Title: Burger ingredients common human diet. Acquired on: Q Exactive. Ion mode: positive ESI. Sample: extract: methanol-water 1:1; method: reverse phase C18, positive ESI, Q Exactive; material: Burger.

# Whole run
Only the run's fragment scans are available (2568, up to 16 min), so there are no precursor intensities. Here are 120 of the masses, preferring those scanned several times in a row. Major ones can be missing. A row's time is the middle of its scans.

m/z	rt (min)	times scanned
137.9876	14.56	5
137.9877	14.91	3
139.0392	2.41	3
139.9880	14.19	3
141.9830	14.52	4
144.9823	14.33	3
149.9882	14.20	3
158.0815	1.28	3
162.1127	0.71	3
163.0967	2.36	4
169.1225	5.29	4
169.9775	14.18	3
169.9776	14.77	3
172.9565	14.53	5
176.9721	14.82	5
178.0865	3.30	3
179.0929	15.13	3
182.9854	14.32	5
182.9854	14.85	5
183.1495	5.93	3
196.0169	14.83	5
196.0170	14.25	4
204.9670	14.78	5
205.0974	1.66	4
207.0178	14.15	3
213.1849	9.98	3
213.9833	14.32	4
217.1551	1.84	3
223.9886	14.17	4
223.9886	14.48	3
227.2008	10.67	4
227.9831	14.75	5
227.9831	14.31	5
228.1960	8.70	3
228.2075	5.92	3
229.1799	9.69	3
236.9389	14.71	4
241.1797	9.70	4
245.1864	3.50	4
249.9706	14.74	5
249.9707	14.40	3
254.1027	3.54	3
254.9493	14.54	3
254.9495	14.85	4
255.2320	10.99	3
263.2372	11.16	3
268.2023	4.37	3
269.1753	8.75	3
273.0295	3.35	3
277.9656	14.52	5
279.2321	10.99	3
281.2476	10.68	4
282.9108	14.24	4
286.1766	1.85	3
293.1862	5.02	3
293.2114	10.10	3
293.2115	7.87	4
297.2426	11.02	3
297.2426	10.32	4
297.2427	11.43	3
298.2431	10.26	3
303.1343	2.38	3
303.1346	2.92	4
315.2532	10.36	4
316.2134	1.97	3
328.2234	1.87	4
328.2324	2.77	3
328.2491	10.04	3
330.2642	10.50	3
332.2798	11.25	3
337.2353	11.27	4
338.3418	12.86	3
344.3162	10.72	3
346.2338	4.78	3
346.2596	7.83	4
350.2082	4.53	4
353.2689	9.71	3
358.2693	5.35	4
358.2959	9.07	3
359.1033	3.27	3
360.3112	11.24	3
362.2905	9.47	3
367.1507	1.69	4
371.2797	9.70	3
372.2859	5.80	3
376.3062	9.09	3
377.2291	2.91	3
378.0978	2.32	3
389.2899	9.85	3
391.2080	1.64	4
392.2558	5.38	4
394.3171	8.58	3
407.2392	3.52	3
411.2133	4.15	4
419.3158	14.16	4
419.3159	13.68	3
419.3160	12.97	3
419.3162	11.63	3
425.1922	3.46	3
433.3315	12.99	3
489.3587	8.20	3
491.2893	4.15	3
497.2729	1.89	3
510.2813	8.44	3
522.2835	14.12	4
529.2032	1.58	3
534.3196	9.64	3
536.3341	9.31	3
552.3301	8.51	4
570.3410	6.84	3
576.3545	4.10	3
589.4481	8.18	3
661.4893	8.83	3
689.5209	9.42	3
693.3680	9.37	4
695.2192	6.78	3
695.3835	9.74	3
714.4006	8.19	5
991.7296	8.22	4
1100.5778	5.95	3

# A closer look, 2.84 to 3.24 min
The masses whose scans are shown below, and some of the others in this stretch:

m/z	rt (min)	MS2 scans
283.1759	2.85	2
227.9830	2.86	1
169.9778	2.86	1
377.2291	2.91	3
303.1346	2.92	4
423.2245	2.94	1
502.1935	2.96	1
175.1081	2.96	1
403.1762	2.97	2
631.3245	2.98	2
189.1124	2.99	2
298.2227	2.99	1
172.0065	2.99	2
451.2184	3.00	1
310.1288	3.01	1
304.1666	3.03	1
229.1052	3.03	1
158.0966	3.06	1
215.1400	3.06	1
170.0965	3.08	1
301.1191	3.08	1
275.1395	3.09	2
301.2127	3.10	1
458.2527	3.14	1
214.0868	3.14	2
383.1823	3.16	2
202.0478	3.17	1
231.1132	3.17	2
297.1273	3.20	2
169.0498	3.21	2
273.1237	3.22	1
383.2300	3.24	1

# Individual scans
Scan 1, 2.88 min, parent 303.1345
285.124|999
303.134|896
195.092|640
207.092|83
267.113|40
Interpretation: Likely formula C16H18N2O4 ([M+H]+, ion C16H19N2O4+). Estimated probability 0.97.
Peaks: 303.134 = C16H19N2O4+ precursor | 285.124 = C16H17N2O3+ (H2O lost) | 267.113 = C16H15N2O2+ (2 H2O lost) | 207.092 = C14H11N2+ | 195.092 = C13H11N2+
Ranked candidates for C16H18N2O4 [M+H]+: Aspergillspin B, OCC(O)C(O)CC(O)c1nccc2c1[nH]c1ccccc12 0.52 | not listed 0.48

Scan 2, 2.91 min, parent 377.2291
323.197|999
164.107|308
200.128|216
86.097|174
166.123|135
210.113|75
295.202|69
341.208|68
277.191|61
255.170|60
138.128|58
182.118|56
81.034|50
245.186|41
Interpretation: Likely formula C17H32N2O7 ([M+H]+, ion C17H33N2O7+). Estimated probability 0.86.
Peaks: 341.208 = C17H29N2O5+ (2 H2O lost) | 323.197 = C17H27N2O4+ (3 H2O lost) | 295.202 = C16H27N2O3+ | 277.191 = C16H25N2O2+ | 255.170 = C13H23N2O3+ | 245.186 = C12H25N2O3+ | 200.128 = C10H18NO3+ | 182.118 = C10H16NO2+ | 166.123 = C10H16NO+ | 164.107 = C10H14NO+ | 138.128 = C9H16N+ | 86.097 = C5H12N+ | 81.034 = C5H5O+

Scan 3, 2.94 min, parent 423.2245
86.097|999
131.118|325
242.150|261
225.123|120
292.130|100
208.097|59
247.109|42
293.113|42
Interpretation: Likely formula C20H30N4O6 ([M+H]+, ion C20H31N4O6+). Estimated probability 1.00. Likely class: Polypeptides.
Peaks: 293.113 = C14H17N2O5+ | 292.130 = C14H18N3O4+ | 247.109 = C13H15N2O3+ | 242.150 = C11H20N3O3+ | 225.123 = C11H17N2O3+ | 208.097 = C11H14NO3+ | 131.118 = C6H15N2O+ | 86.097 = C5H12N+
Ranked candidates for C20H30N4O6 [M+H]+: Ile-Gln-Tyr, CCC(C)C(N)C(=O)NC(CCC(N)=O)C(=O)NC(Cc1ccc(O)cc1)C(=O)O 0.44 | Leu-Gln-Tyr, CC(C)CC(N)C(=O)NC(CCC(N)=O)C(=O)NC(Cc1ccc(O)cc1)C(=O)O 0.08 | not listed 0.48

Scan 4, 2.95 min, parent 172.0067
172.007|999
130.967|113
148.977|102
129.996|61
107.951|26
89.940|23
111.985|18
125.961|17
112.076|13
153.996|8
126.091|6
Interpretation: Likely inorganic or metal-containing ion. Estimated probability 0.80.

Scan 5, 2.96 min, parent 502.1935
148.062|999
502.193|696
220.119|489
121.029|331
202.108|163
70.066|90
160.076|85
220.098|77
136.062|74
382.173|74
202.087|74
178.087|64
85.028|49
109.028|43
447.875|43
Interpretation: Best ion formula, uncertain: C23H28N5O8+. Estimated probability 0.51.
Peaks: 502.193 = C23H28N5O8+ precursor | 382.173 = C16H24N5O6+ | 202.087 = C12H12NO2+ | 178.087 = C10H12NO2+ | 160.076 = C10H10NO+ | 148.062 = C6H6N5+ | 136.062 = C5H6N5+ | 121.029 = C7H5O2+ | 109.028 = C6H5O2+ | 85.028 = C4H5O2+ | 70.066 = C4H8N+

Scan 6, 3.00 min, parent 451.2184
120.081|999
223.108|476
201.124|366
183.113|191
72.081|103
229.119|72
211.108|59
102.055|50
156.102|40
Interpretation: Ion formula C21H31N4O7+; adduct and structure open. Estimated probability 1.00. Likely class: Polypeptides.
Peaks: 229.119 = C10H17N2O4+ | 223.108 = C11H15N2O3+ | 211.108 = C10H15N2O3+ | 201.124 = C9H17N2O3+ | 183.113 = C9H15N2O2+ | 156.102 = C8H14NO2+ | 120.081 = C8H10N+ | 102.055 = C4H8NO2+ | 72.081 = C4H10N+

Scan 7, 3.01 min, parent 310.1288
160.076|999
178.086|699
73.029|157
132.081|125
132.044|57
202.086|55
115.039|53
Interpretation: Likely formula C15H19NO6 ([M+H]+, ion C15H20NO6+). Estimated probability 0.97.
Peaks: 202.086 = C12H12NO2+ | 178.086 = C10H12NO2+ | 160.076 = C10H10NO+ | 132.081 = C9H10N+ | 132.044 = C8H6NO+ | 115.039 = C5H7O3+ | 73.029 = C3H5O2+
Ranked candidates for C15H19NO6 [M+H]+: OC1COC(OC23CCOC2Nc2ccccc23)C(O)C1O (in silico) 0.12 | OC1COC(N2c3ccccc3C3(O)CCOC23)C(O)C1O (in silico) 0.08 | not listed 0.80

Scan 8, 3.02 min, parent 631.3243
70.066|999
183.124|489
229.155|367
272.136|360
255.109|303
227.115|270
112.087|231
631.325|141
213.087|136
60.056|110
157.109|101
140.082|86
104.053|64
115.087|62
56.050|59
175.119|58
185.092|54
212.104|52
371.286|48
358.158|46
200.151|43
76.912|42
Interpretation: Likely formula C26H46N8O8S ([M+H]+, ion C26H47N8O8S+). Estimated probability 0.94. Likely class: Polypeptides.
Peaks: 631.325 = C26H47N8O8S+ precursor | 272.136 = C10H18N5O4+ | 229.155 = C11H21N2O3+ | 227.115 = C9H15N4O3+ | 212.104 = C9H14N3O3+ | 200.151 = C8H18N5O+ | 183.124 = C8H15N4O+ | 175.119 = C6H15N4O2+ | 157.109 = C6H13N4O+ | 140.082 = C6H10N3O+ | 115.087 = C5H11N2O+ | 112.087 = C5H10N3+ | 104.053 = C4H10NS+ | 70.066 = C4H8N+ | 56.050 = C3H6N+
Ranked candidates for C26H46N8O8S [M+H]+: CSCCC(NC(=O)C(CC(=O)O)NC(=O)C(N)CCCNC(=N)N)C(=O)N1CCCC1C(=O)NC(CC(C)C)C(=O)O (in silico) 0.11 | not listed 0.89

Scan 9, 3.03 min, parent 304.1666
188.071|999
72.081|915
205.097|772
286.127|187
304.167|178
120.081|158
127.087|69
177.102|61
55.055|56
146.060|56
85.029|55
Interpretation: Val-trp, C16H21N3O3, [M+H]+, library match (level 2). SMILES CC(C)C(N)C(=O)NC(Cc1c[nH]c2ccccc12)C(=O)O Regioisomers cannot be ruled out by MS2. Belongs to Carboxylic acids and derivatives.
Peaks: 304.167 = C16H22N3O3+ precursor | 205.097 = C11H13N2O2+ (*NC(Cc1c[nH]c2ccccc12)C(=O)O) | 188.071 = C11H10NO2+ (*C(Cc1c[nH]c2ccccc12)C(=O)O) | 146.060 = C9H8NO+ | 127.087 = C6H11N2O+ | 120.081 = C8H10N+ | 72.081 = C4H10N+ valine immonium | 55.055 = C4H7+

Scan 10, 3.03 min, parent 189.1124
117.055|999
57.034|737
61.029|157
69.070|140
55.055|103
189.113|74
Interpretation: Likely formula C9H16O4 ([M+H]+, ion C9H17O4+). Estimated probability 0.85.
Peaks: 189.113 = C9H17O4+ precursor | 117.055 = C5H9O3+ (C4H8O lost) | 69.070 = C5H9+ | 61.029 = C2H5O2+ | 57.034 = C3H5O+ | 55.055 = C4H7+
Ranked candidates for C9H16O4 [M+H]+: (2-ethyl-2-methyl-1,3-dioxolan-4-yl)methyl acetate, CCC1(C)OCC(COC(C)=O)O1 0.15 | (5,6-dimethyl-1,4-dioxan-2-yl)methyl acetate, CC(=O)OCC1COC(C)C(C)O1 0.03 | not listed 0.82

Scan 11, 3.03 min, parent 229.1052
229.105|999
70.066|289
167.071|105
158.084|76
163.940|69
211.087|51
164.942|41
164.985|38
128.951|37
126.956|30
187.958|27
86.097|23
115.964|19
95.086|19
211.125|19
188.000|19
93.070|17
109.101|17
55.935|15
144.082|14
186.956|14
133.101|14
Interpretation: By mass alone: 93.070 C7H9+, 86.097 C5H12N+, 70.066 C4H8N+. Possible markers: 70.066 (proline immonium).

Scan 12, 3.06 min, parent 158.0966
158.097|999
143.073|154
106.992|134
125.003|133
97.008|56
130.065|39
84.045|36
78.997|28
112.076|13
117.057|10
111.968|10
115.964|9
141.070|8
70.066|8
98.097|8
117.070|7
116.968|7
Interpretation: Ion formula C11H12N+; adduct and structure open. May be an in-source fragment.

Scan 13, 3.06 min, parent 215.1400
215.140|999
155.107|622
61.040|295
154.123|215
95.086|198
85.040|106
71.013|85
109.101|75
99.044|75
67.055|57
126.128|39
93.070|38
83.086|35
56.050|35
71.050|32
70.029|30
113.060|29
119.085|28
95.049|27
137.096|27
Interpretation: [M+H]+ of C10H18N2O3; best candidate, uncertain: Dethiobiotin, CC1NC(=O)NC1CCCCCC(=O)O. Estimated probability 0.59.
Peaks: 215.140 = C10H19N2O3+ precursor | 155.107 = C9H15O2+ (CH4N2O lost) | 154.123 = C9H16NO+ (CH3NO2 lost) | 137.096 = C9H13O+ (CH6N2O2 lost) | 126.128 = C8H16N+ (C2H3NO3 lost) | 119.085 = C9H11+ | 113.060 = C6H9O2+ | 109.101 = C8H13+ | 99.044 = C5H7O2+ | 95.086 = C7H11+ | 95.049 = C6H7O+ | 93.070 = C7H9+ | 85.040 = C3H5N2O+ | 83.086 = C6H11+ | 71.050 = C4H7O+ | 71.013 = C3H3O2+ | 70.029 = C3H4NO+ | 67.055 = C5H7+ | 56.050 = C3H6N+
Ranked candidates for C10H18N2O3 [M+H]+: Dethiobiotin, CC1NC(=O)NC1CCCCCC(=O)O 0.59 | not listed 0.41

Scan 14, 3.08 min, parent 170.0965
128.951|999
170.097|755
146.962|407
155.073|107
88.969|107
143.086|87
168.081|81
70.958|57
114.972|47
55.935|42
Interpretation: Best ion formula, uncertain: C12H12N+. Much of the strong signal is not assigned to this ion.

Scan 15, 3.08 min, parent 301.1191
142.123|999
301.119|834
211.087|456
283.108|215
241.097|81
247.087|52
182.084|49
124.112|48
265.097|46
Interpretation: Likely formula C16H16N2O4 ([M+H]+, ion C16H17N2O4+).

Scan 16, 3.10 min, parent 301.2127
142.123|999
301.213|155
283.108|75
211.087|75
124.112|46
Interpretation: Likely formula C15H28N2O4 ([M+H]+, ion C15H29N2O4+). Estimated probability 0.78. Likely class: Carboxylic acids and derivatives.
Peaks: 301.213 = C15H29N2O4+ precursor | 142.123 = C8H16NO+ | 124.112 = C8H14N+

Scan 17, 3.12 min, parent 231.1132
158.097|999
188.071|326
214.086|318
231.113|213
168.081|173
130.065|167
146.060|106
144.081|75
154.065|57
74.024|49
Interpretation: C13H14N2O2, seen as [M+H]+. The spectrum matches Tetrahydroharman-3-carboxylic acid, C1c2c([nH]c3ccccc23)C(C)NC1C(=O)O (MSI level 2). No standard was run, so an isomer is possible. Belongs to Alkaloids and derivatives / Harmala alkaloids.
Peaks: 231.113 = C13H15N2O2+ precursor | 214.086 = C13H12NO2+ (NH3 lost) | 188.071 = C11H10NO2+ (C2H5N lost) | 168.081 = C12H10N+ (CH5NO2 lost) | 158.097 = C11H12N+ (C2H3NO2 lost) | 154.065 = C11H8N+ (C2H7NO2 lost) | 146.060 = C9H8NO+ (C4H7NO lost) | 144.081 = C10H10N+ (C3H5NO2 lost) | 130.065 = C9H8N+ indolylmethyl (quinolinium) | 74.024 = C2H4NO2+

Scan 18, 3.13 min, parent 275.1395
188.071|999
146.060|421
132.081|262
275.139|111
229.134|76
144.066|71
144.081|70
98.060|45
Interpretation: Tentatively 3-(1H-indol-3-yl)-2-(2-methylpropanamido)propanoic acid, CC(C)C(=O)NC(Cc1c[nH]c2ccccc12)C(=O)O or a related isomer (C15H18N2O3, [M+H]+). Estimated probability 0.52. Likely class: Indoles and derivatives.
Peaks: 275.139 = C15H19N2O3+ precursor | 229.134 = C14H17N2O+ (CH2O2 lost) | 188.071 = C11H10NO2+ (C4H9NO lost) | 146.060 = C9H8NO+ | 144.081 = C10H10N+ | 144.066 = C6H10NO3+ | 132.081 = C9H10N+ | 98.060 = C5H8NO+

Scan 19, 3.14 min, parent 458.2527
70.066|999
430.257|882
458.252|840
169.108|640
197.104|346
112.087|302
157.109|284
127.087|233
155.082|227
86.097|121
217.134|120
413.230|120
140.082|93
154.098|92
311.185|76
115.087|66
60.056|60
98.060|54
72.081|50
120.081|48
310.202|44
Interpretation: Best ion formula, uncertain: C22H32N7O4+. Estimated probability 0.80. Likely class: Carboxylic acids and derivatives.
Peaks: 458.252 = C22H32N7O4+ precursor | 430.257 = C21H32N7O3+ (CO lost) | 413.230 = C21H29N6O3+ (CH3NO lost) | 217.134 = C13H17N2O+ | 197.104 = C8H13N4O2+ | 169.108 = C7H13N4O+ | 157.109 = C6H13N4O+ | 155.082 = C7H11N2O2+ | 154.098 = C7H12N3O+ | 140.082 = C6H10N3O+ | 127.087 = C6H11N2O+ | 120.081 = C8H10N+ | 115.087 = C5H11N2O+ | 112.087 = C5H10N3+ | 98.060 = C5H8NO+ | 86.097 = C5H12N+ | 72.081 = C4H10N+ | 70.066 = C4H8N+
Ranked candidates for C22H31N7O4 [M+H]+: N=C(N)NCCCC1NC(=O)CNC(=O)C2CCCN2C(=O)C(Cc2ccccc2)NC1=O (in silico) 0.08 | N=C(N)NCCCC1NC(=O)C(Cc2ccccc2)NC(=O)C2CCCN2C(=O)CNC1=O (in silico) 0.04 | not listed 0.88

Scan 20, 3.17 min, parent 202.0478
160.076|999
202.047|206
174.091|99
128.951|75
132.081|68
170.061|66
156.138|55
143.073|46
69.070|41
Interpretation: No confident match or formula.

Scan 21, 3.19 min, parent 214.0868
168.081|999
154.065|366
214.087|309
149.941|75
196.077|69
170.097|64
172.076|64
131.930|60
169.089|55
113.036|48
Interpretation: Comes out with scan 17, and the two masses fit one molecule, C13H14N2O2, as [M+H]+ there and [M+H-NH3]+ here. So this ion is probably C13H12NO2+.
Peaks: 214.087 = C13H12NO2+ precursor | 196.077 = C13H10NO+ (H2O lost) | 172.076 = C11H10NO+ (C2H2O lost) | 170.097 = C12H12N+ (CO2 lost) | 168.081 = C12H10N+ (CH2O2 lost) | 154.065 = C11H8N+ (C2H4O2 lost)

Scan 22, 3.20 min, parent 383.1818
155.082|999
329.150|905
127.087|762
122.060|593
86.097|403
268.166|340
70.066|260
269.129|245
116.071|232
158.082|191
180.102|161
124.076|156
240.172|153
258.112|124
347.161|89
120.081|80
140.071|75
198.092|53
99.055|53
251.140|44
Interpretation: Formula candidates: C18H27N2O7+ 0.63. Assuming C18H27N2O7+: fragment formulas: 347.161 C18H23N2O5+, 329.150 C18H21N2O4+, 269.129 C16H17N2O2+, 258.112 C15H16NO3+, 251.140 C13H19N2O3+, 198.092 C13H12NO+, 180.102 C10H14NO2+, 158.082 C7H12NO3+, 155.082 C7H11N2O2+, 140.071 C7H10NO2+, 127.087 C6H11N2O+, 124.076 C7H10NO+, 122.060 C7H8NO+, 120.081 C8H10N+, 116.071 C5H10NO2+, 99.055 C4H7N2O+, 86.097 C5H12N+, 70.066 C4H8N+. Losses from the precursor: 3 H2O to 329.150, C8H13NO5 to 180.102.

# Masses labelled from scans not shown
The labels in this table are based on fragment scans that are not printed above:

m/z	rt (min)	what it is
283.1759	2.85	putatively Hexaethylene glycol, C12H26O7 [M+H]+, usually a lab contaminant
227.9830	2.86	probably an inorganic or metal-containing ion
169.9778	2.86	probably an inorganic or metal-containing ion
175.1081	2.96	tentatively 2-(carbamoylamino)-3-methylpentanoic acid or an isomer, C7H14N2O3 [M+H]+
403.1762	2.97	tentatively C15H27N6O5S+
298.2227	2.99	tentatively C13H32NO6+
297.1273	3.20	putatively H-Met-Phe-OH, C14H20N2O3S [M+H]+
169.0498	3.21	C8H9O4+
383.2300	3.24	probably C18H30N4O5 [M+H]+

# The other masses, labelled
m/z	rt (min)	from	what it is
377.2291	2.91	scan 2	probably C17H32N2O7 [M+H]+
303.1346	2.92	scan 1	probably C16H18N2O4 [M+H]+
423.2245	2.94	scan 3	probably C20H30N4O6 [M+H]+
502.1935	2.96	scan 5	tentatively C23H28N5O8+
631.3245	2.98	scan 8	probably C26H46N8O8S [M+H]+
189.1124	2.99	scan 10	probably C9H16O4 [M+H]+
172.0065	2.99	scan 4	probably an inorganic or metal-containing ion
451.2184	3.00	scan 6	C21H31N4O7+
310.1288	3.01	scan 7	probably C15H19NO6 [M+H]+
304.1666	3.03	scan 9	putatively Val-trp, C16H21N3O3 [M+H]+
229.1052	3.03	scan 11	not assigned
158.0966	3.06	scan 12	probably C11H12N+
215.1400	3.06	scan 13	tentatively Dethiobiotin, C10H18N2O3 [M+H]+
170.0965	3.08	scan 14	tentatively C12H12N+ (the spectrum may be mixed)
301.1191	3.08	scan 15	probably C16H16N2O4 [M+H]+
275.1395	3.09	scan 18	tentatively 3-(1H-indol-3-yl)-2-(2-methylpropanamido)propanoic acid or an isomer, C15H18N2O3 [M+H]+
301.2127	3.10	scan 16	probably C15H28N2O4 [M+H]+
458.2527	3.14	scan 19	tentatively C22H32N7O4+
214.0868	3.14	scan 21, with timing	probably [M+H-NH3]+ of the molecule that gives 231.1132 (putatively Tetrahydroharman-3-carboxylic acid)
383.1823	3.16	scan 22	not assigned
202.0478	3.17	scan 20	not assigned
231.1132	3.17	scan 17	putatively Tetrahydroharman-3-carboxylic acid, C13H14N2O2 [M+H]+
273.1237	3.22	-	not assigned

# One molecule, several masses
- At 3.17 min, 2 masses probably come from one molecule, putatively Tetrahydroharman-3-carboxylic acid (C13H14N2O2): 231.1132 [M+H]+ and 214.0868 [M+H-NH3]+.